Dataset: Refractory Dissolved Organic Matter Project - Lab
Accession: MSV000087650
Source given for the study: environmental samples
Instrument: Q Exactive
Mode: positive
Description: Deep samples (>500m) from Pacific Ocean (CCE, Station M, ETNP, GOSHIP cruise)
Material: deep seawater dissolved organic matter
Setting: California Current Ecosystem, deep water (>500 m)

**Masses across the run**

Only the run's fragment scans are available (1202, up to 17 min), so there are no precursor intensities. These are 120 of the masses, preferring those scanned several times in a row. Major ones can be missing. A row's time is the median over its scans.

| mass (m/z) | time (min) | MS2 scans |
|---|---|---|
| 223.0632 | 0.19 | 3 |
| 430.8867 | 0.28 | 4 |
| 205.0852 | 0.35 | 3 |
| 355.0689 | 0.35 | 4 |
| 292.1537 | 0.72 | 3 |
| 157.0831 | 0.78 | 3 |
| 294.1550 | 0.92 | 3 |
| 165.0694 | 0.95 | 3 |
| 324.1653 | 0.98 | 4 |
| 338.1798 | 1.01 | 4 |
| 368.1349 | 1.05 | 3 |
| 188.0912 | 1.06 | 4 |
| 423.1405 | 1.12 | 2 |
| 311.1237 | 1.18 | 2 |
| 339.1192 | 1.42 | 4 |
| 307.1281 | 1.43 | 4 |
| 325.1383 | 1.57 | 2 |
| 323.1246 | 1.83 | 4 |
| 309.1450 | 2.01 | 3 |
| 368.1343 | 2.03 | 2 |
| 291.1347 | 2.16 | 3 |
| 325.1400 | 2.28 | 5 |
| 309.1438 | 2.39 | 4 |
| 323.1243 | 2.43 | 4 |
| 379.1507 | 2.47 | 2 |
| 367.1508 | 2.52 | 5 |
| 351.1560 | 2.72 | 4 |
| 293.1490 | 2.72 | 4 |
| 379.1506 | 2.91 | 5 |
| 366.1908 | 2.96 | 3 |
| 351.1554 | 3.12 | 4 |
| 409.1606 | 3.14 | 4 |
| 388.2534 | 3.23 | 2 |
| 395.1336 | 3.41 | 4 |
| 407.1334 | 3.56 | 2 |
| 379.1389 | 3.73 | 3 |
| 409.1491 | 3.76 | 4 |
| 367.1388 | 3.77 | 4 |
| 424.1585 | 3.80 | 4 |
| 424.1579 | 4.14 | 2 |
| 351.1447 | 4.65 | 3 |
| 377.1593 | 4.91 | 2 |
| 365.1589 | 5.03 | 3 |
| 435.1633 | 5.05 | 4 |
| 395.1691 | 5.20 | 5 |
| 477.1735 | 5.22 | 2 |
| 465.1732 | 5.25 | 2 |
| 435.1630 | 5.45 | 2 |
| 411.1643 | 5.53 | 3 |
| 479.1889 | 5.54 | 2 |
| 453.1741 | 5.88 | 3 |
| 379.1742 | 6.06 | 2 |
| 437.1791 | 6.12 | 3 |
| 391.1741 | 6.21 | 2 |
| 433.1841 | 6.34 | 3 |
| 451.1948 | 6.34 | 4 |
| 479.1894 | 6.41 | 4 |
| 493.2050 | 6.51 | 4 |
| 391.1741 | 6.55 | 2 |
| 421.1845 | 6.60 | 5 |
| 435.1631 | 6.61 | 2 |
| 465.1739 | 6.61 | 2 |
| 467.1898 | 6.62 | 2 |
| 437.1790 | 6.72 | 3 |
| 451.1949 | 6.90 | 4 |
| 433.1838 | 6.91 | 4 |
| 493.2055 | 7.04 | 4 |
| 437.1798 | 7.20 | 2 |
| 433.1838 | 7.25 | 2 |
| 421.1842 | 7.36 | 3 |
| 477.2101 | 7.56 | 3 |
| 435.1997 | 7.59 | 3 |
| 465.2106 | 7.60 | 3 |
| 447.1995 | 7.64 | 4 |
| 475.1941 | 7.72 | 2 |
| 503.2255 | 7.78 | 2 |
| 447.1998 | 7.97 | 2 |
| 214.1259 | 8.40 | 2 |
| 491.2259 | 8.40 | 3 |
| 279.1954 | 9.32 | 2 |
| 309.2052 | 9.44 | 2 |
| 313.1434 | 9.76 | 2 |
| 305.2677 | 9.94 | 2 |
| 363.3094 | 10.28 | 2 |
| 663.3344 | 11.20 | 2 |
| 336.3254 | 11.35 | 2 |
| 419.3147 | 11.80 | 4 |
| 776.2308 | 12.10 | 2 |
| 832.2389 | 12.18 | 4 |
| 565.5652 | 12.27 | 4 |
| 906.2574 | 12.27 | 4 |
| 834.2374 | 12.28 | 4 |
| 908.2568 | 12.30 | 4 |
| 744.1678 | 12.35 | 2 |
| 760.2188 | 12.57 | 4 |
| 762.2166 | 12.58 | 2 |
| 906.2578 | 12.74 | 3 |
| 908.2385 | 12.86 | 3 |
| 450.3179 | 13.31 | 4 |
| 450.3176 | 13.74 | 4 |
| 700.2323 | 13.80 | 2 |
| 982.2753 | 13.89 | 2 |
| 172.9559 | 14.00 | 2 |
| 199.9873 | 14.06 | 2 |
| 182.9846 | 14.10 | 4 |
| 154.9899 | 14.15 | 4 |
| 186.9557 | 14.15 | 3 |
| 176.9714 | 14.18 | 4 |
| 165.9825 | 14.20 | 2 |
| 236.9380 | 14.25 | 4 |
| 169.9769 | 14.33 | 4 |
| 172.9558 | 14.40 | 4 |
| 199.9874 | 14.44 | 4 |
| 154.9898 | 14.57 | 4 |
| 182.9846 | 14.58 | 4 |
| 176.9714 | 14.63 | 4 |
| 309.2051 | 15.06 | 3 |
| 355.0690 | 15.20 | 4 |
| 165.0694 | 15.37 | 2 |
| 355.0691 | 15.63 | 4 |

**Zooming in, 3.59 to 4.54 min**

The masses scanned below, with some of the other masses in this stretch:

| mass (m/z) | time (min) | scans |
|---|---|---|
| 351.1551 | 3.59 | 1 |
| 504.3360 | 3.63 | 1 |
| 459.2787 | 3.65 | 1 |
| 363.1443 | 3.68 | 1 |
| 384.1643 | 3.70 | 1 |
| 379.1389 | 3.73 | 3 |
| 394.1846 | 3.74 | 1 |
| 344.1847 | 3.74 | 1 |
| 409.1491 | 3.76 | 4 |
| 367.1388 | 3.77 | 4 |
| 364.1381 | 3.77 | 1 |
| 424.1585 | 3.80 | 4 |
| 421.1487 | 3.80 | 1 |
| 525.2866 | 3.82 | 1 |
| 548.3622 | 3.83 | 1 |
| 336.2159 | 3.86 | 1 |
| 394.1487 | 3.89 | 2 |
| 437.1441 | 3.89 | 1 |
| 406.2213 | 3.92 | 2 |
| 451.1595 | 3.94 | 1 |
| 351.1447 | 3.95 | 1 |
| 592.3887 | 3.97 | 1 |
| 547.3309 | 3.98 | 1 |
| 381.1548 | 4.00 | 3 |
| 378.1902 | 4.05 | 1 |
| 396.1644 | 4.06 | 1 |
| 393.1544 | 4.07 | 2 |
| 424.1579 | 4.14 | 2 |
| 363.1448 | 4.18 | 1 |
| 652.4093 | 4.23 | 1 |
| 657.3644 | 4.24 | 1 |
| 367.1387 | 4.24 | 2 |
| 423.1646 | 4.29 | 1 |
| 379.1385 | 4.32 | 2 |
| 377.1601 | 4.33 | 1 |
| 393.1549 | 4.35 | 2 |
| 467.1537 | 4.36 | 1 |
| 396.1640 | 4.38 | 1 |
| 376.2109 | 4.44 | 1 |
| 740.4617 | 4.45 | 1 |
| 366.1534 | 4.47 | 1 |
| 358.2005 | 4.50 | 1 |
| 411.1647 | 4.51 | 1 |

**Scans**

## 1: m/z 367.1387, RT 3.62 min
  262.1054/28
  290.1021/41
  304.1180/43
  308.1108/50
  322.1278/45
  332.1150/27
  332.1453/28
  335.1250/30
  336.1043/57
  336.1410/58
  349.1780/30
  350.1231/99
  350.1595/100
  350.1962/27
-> Best ion formula, uncertain: C18H23O8+. This scan alone may not settle the call.

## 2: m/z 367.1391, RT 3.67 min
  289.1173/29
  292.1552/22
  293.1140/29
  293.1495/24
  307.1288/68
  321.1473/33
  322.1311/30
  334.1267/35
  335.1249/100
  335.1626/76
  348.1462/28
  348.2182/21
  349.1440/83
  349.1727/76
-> Reads as metal adduct ion.

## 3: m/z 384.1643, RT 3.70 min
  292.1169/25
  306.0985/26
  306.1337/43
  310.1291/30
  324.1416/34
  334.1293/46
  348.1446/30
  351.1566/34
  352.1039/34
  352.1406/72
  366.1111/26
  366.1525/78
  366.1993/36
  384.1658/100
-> Best ion formula, uncertain: C18H26NO8+. This ion alone may not settle the call.

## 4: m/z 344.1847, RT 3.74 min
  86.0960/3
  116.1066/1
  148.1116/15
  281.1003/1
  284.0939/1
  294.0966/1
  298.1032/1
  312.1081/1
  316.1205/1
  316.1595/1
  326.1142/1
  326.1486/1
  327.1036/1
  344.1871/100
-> By mass alone: 148.1116 C10H14N+, 86.0960 C5H12N+. Often a marker: 86.0960 (leucine or isoleucine immonium); isomers are possible. Ranked ion formulas (unconfirmed): C20H26NO4+ 0.36. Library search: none.

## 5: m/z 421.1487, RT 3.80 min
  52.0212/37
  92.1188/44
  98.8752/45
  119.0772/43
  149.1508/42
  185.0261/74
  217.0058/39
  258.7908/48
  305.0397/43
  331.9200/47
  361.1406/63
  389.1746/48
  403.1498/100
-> Best ion formula, uncertain: C21H25O9+. This scan alone may not settle the call.

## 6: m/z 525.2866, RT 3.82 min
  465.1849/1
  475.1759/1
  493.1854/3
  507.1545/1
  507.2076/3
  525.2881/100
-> Composition C22H46NaO12+; not identified further. This ion alone may not settle the call.

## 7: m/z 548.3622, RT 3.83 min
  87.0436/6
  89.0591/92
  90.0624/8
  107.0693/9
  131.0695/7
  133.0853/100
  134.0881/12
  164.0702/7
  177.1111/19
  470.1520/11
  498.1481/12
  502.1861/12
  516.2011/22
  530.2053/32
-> Best ion formula, uncertain: C24H54NO12+. This spectrum alone may not be enough to confirm it.
Fragment ions:
  m/z 87.0436 C4H7O2+
  m/z 89.0591 C4H9O2+
  m/z 107.0693 C4H11O3+
  m/z 131.0695 C6H11O3+
  m/z 133.0853 C6H13O3+
  m/z 164.0702 C9H10NO2+
  m/z 177.1111 C8H17O4+

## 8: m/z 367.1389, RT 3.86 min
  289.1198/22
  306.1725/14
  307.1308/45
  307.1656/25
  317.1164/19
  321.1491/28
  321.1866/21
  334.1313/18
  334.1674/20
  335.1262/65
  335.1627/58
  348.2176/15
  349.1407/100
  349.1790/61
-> Reads as metal adduct ion.

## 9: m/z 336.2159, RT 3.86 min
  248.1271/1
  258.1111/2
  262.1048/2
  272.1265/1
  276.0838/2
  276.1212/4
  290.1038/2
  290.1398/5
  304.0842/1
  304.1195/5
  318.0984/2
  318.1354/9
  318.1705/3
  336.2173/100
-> Likely calcium adduct ion: CaC13H34N3O4+.

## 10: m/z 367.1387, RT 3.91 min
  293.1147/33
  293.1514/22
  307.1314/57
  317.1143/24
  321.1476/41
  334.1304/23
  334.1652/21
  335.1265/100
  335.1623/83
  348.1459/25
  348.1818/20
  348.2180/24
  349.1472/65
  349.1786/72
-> Reads as metal adduct ion.

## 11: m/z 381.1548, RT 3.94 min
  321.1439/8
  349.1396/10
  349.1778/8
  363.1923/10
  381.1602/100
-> Best ion formula, uncertain: C19H25O8+. This scan alone may not settle the call.

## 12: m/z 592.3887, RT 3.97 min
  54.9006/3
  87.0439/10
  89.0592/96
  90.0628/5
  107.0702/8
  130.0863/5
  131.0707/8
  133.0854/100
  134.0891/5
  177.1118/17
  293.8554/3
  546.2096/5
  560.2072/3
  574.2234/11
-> Likely formula C26H54O13 ([M+NH4]+, ion C26H58NO13+).
Fragment ions:
  m/z 87.0439 C4H7O2+
  m/z 89.0592 C4H9O2+
  m/z 107.0702 C4H11O3+
  m/z 133.0854 C6H13O3+
  m/z 177.1118 C8H17O4+

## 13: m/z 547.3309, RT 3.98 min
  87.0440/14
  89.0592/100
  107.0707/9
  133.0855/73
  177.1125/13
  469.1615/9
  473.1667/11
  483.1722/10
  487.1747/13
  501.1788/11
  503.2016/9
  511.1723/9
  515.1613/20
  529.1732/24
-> Likely dodecaethylene glycol, OCCOCCOCCOCCOCCOCCOCCOCCOCCOCCOCCOCCO (C24H50O13, [M+H]+).
Fragment ions:
  m/z 87.0440 C4H7O2+
  m/z 89.0592 C4H9O2+
  m/z 107.0707 C4H11O3+
  m/z 133.0855 C6H13O3+
Candidates for C24H50O13 [M+H]+, with the chance of each:
  dodecaethylene glycol, OCCOCCOCCOCCOCCOCCOCCOCCOCCOCCOCCOCCO, p=83%
  something else, p=17%

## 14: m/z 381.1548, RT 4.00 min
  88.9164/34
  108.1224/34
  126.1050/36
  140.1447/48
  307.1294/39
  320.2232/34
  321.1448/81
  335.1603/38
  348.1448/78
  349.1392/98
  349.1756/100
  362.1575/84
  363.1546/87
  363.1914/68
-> Best ion formula, uncertain: C19H25O8+. This scan alone may not settle the call.

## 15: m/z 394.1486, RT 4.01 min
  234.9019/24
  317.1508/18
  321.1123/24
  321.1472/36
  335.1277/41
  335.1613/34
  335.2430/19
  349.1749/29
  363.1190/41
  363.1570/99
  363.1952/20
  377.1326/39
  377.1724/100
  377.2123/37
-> Best ion formula, uncertain: C19H24NO8+. This ion alone may not settle the call.

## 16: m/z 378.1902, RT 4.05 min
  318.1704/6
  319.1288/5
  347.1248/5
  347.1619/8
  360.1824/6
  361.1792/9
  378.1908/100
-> Composition C20H28NO6+; not identified further. This scan alone may not settle the call.

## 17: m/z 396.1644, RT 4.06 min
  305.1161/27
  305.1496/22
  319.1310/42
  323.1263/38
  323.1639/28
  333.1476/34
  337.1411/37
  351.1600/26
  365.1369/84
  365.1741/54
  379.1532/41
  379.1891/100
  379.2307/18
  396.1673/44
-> Best ion formula, uncertain: C19H26NO8+. This ion alone may not settle the call.

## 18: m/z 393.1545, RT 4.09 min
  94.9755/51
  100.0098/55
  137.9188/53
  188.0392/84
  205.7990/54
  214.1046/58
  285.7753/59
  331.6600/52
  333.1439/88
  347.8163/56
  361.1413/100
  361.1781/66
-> Best ion formula, uncertain: C20H25O8+. This scan alone may not settle the call.

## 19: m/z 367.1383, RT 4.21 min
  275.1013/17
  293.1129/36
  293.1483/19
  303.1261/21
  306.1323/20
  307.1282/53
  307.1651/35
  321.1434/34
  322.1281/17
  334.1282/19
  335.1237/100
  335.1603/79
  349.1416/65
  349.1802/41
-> Composition C18H23O8+; not identified further. This scan alone may not settle the call.

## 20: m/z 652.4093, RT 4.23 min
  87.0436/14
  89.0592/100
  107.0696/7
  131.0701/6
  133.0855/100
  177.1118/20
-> Likely HO-PEG14-OH, OCCOCCOCCOCCOCCOCCOCCOCCOCCOCCOCCOCCOCCOCCO (C28H58O15, [M+NH4]+). Class: Organooxygen compounds.
Fragment ions:
  m/z 87.0436 C4H7O2+
  m/z 89.0592 C4H9O2+
  m/z 107.0696 C4H11O3+
  m/z 131.0701 C6H11O3+
  m/z 133.0855 C6H13O3+
  m/z 177.1118 C8H17O4+
Candidates for C28H58O15 [M+NH4]+, with the chance of each:
  HO-PEG14-OH, OCCOCCOCCOCCOCCOCCOCCOCCOCCOCCOCCOCCOCCOCCO, p=86%
  something else, p=14%

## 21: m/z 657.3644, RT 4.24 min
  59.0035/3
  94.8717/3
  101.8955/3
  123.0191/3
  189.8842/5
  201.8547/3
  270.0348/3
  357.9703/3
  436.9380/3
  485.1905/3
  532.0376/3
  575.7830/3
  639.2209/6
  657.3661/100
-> Appears at about the same time as scan 20, and together they fit one molecule, C28H58O15, as [M+NH4]+ there and [M+Na]+ here. The ion is then C28H58NaO15+.

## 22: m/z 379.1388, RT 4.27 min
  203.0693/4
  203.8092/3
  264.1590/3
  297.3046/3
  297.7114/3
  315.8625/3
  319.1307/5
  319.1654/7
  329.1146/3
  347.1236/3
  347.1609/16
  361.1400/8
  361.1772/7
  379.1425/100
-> Composition C19H23O8+; not identified further. This scan alone may not settle the call.

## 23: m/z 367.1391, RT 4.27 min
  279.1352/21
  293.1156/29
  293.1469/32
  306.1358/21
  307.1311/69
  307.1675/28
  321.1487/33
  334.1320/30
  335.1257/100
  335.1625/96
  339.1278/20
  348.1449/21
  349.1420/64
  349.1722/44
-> Best ion formula, uncertain: C18H23O8+. This scan alone may not settle the call.

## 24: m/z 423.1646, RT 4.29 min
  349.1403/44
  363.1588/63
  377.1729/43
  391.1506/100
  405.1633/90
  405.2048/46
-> Best ion formula, uncertain: C21H27O9+. This scan alone may not settle the call.

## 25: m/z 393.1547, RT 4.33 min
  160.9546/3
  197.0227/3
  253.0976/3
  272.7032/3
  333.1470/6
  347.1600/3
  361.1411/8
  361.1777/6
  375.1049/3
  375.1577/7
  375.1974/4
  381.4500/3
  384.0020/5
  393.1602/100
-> Best ion formula, uncertain: C20H25O8+. This scan alone may not settle the call.

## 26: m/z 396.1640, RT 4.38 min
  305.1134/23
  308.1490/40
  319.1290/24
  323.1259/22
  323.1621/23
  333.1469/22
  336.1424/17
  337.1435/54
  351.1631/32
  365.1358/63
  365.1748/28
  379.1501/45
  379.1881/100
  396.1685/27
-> Best ion formula, uncertain: C19H26NO8+. This ion alone may not settle the call.

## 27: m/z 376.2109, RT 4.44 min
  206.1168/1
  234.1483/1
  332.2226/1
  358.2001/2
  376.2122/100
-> Likely formula C21H29NO5 ([M+H]+, ion C21H30NO5+).
Fragment ions:
  m/z 206.1168 C12H16NO2+
  m/z 234.1483 C14H20NO2+
  m/z 358.2001 C21H28NO4+ loss of H2O
  m/z 376.2122 C21H30NO5+ precursor
Candidates for C21H29NO5 [M+H]+, with the chance of each:
  CCC1C2C(CCCN3C(C4CCC(=O)O4)CCC23)OC12C=C(C)C(=O)O2, p=48%
  CC1=CC(C2OC3CCCN4C(C5CCC(=O)O5)CCC4C3C2C)OC1=O (in silico), p=3%
  something else, p=49%

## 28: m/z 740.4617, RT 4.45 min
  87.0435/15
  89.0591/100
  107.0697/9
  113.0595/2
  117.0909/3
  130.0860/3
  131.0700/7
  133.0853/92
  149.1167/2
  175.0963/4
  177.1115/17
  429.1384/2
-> Likely HO-PEG16-OH, OCCOCCOCCOCCOCCOCCOCCOCCOCCOCCOCCOCCOCCOCCOCCOCCO (C32H66O17, [M+NH4]+).
Fragment ions:
  m/z 87.0435 C4H7O2+
  m/z 89.0591 C4H9O2+
  m/z 107.0697 C4H11O3+
  m/z 131.0700 C6H11O3+
  m/z 133.0853 C6H13O3+
  m/z 177.1115 C8H17O4+
Candidates for C32H66O17 [M+NH4]+, with the chance of each:
  HO-PEG16-OH, OCCOCCOCCOCCOCCOCCOCCOCCOCCOCCOCCOCCOCCOCCOCCOCCO, p=83%
  something else, p=17%

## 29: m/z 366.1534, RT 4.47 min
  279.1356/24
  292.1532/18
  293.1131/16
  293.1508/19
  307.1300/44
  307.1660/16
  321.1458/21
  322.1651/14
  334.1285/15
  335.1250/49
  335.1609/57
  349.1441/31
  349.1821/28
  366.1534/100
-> Best ion formula, uncertain: C18H24NO7+.

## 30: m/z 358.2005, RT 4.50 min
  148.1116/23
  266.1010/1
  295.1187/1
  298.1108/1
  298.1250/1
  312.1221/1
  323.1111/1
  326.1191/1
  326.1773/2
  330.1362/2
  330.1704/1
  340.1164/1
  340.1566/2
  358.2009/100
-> Best ion formula, uncertain: C21H28NO4+.
Fragment ions:
  m/z 148.1116 C10H14N+
  m/z 358.2009 C21H28NO4+ precursor

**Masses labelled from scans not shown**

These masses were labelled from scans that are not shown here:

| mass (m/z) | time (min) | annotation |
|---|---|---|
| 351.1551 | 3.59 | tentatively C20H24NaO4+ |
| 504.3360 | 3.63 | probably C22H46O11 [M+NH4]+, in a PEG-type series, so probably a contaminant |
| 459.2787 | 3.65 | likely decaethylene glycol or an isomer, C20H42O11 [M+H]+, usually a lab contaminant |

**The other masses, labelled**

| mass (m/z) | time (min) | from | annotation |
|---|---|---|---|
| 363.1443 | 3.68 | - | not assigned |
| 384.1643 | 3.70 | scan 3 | tentatively C18H26NO8+ |
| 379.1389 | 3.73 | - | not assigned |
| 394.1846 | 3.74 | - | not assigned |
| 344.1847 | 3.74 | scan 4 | not assigned |
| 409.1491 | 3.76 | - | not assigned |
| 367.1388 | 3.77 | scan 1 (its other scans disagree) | tentatively C18H23O8+ |
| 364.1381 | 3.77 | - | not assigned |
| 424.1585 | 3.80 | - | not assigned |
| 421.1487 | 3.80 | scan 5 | tentatively C21H25O9+ |
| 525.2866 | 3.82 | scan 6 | probably C22H46NaO12+ |
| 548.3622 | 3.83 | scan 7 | tentatively C24H54NO12+, in a PEG-type series, so probably a contaminant |
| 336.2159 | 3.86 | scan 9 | probably a calcium adduct ion |
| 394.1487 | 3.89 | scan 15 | tentatively C19H24NO8+ |
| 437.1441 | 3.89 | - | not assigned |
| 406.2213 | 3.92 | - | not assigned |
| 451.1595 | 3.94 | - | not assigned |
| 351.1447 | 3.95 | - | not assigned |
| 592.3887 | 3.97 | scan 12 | probably C26H54O13 [M+NH4]+, in a PEG-type series, so probably a contaminant |
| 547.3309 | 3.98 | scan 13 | likely dodecaethylene glycol, C24H50O13 [M+H]+, usually a lab contaminant |
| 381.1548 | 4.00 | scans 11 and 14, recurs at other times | tentatively C19H25O8+ (perhaps background, or a peak's tail) |
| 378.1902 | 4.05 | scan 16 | probably C20H28NO6+ |
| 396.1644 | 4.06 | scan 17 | tentatively C19H26NO8+ |
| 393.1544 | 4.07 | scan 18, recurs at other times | tentatively C20H25O8+ (perhaps background, or a peak's tail) |
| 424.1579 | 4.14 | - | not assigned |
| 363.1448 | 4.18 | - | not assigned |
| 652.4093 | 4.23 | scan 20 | likely HO-PEG14-OH, C28H58O15 [M+NH4]+, usually a lab contaminant |
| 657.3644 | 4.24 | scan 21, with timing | probably [M+Na]+ of the molecule that gives 652.4093 (likely HO-PEG14-OH), usually a lab contaminant |
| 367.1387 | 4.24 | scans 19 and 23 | probably C18H23O8+ |
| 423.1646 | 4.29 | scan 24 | tentatively C21H27O9+ |
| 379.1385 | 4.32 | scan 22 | probably C19H23O8+ |
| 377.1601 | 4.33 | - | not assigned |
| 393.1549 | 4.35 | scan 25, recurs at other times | tentatively C20H25O8+ (perhaps background, or a peak's tail) |
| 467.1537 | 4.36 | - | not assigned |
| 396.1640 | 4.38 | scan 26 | tentatively C19H26NO8+ |
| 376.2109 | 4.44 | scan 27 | probably C21H29NO5 [M+H]+ |
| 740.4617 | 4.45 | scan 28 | likely HO-PEG16-OH, C32H66O17 [M+NH4]+, usually a lab contaminant |
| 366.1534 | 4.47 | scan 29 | tentatively C18H24NO7+ |
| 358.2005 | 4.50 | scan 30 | tentatively C21H28NO4+ |
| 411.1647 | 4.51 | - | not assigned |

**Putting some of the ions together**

- At 4.23 min, 2 masses probably come from one molecule, likely HO-PEG14-OH (C28H58O15), usually a lab contaminant: 652.4093 [M+NH4]+ and 657.3644 [M+Na]+.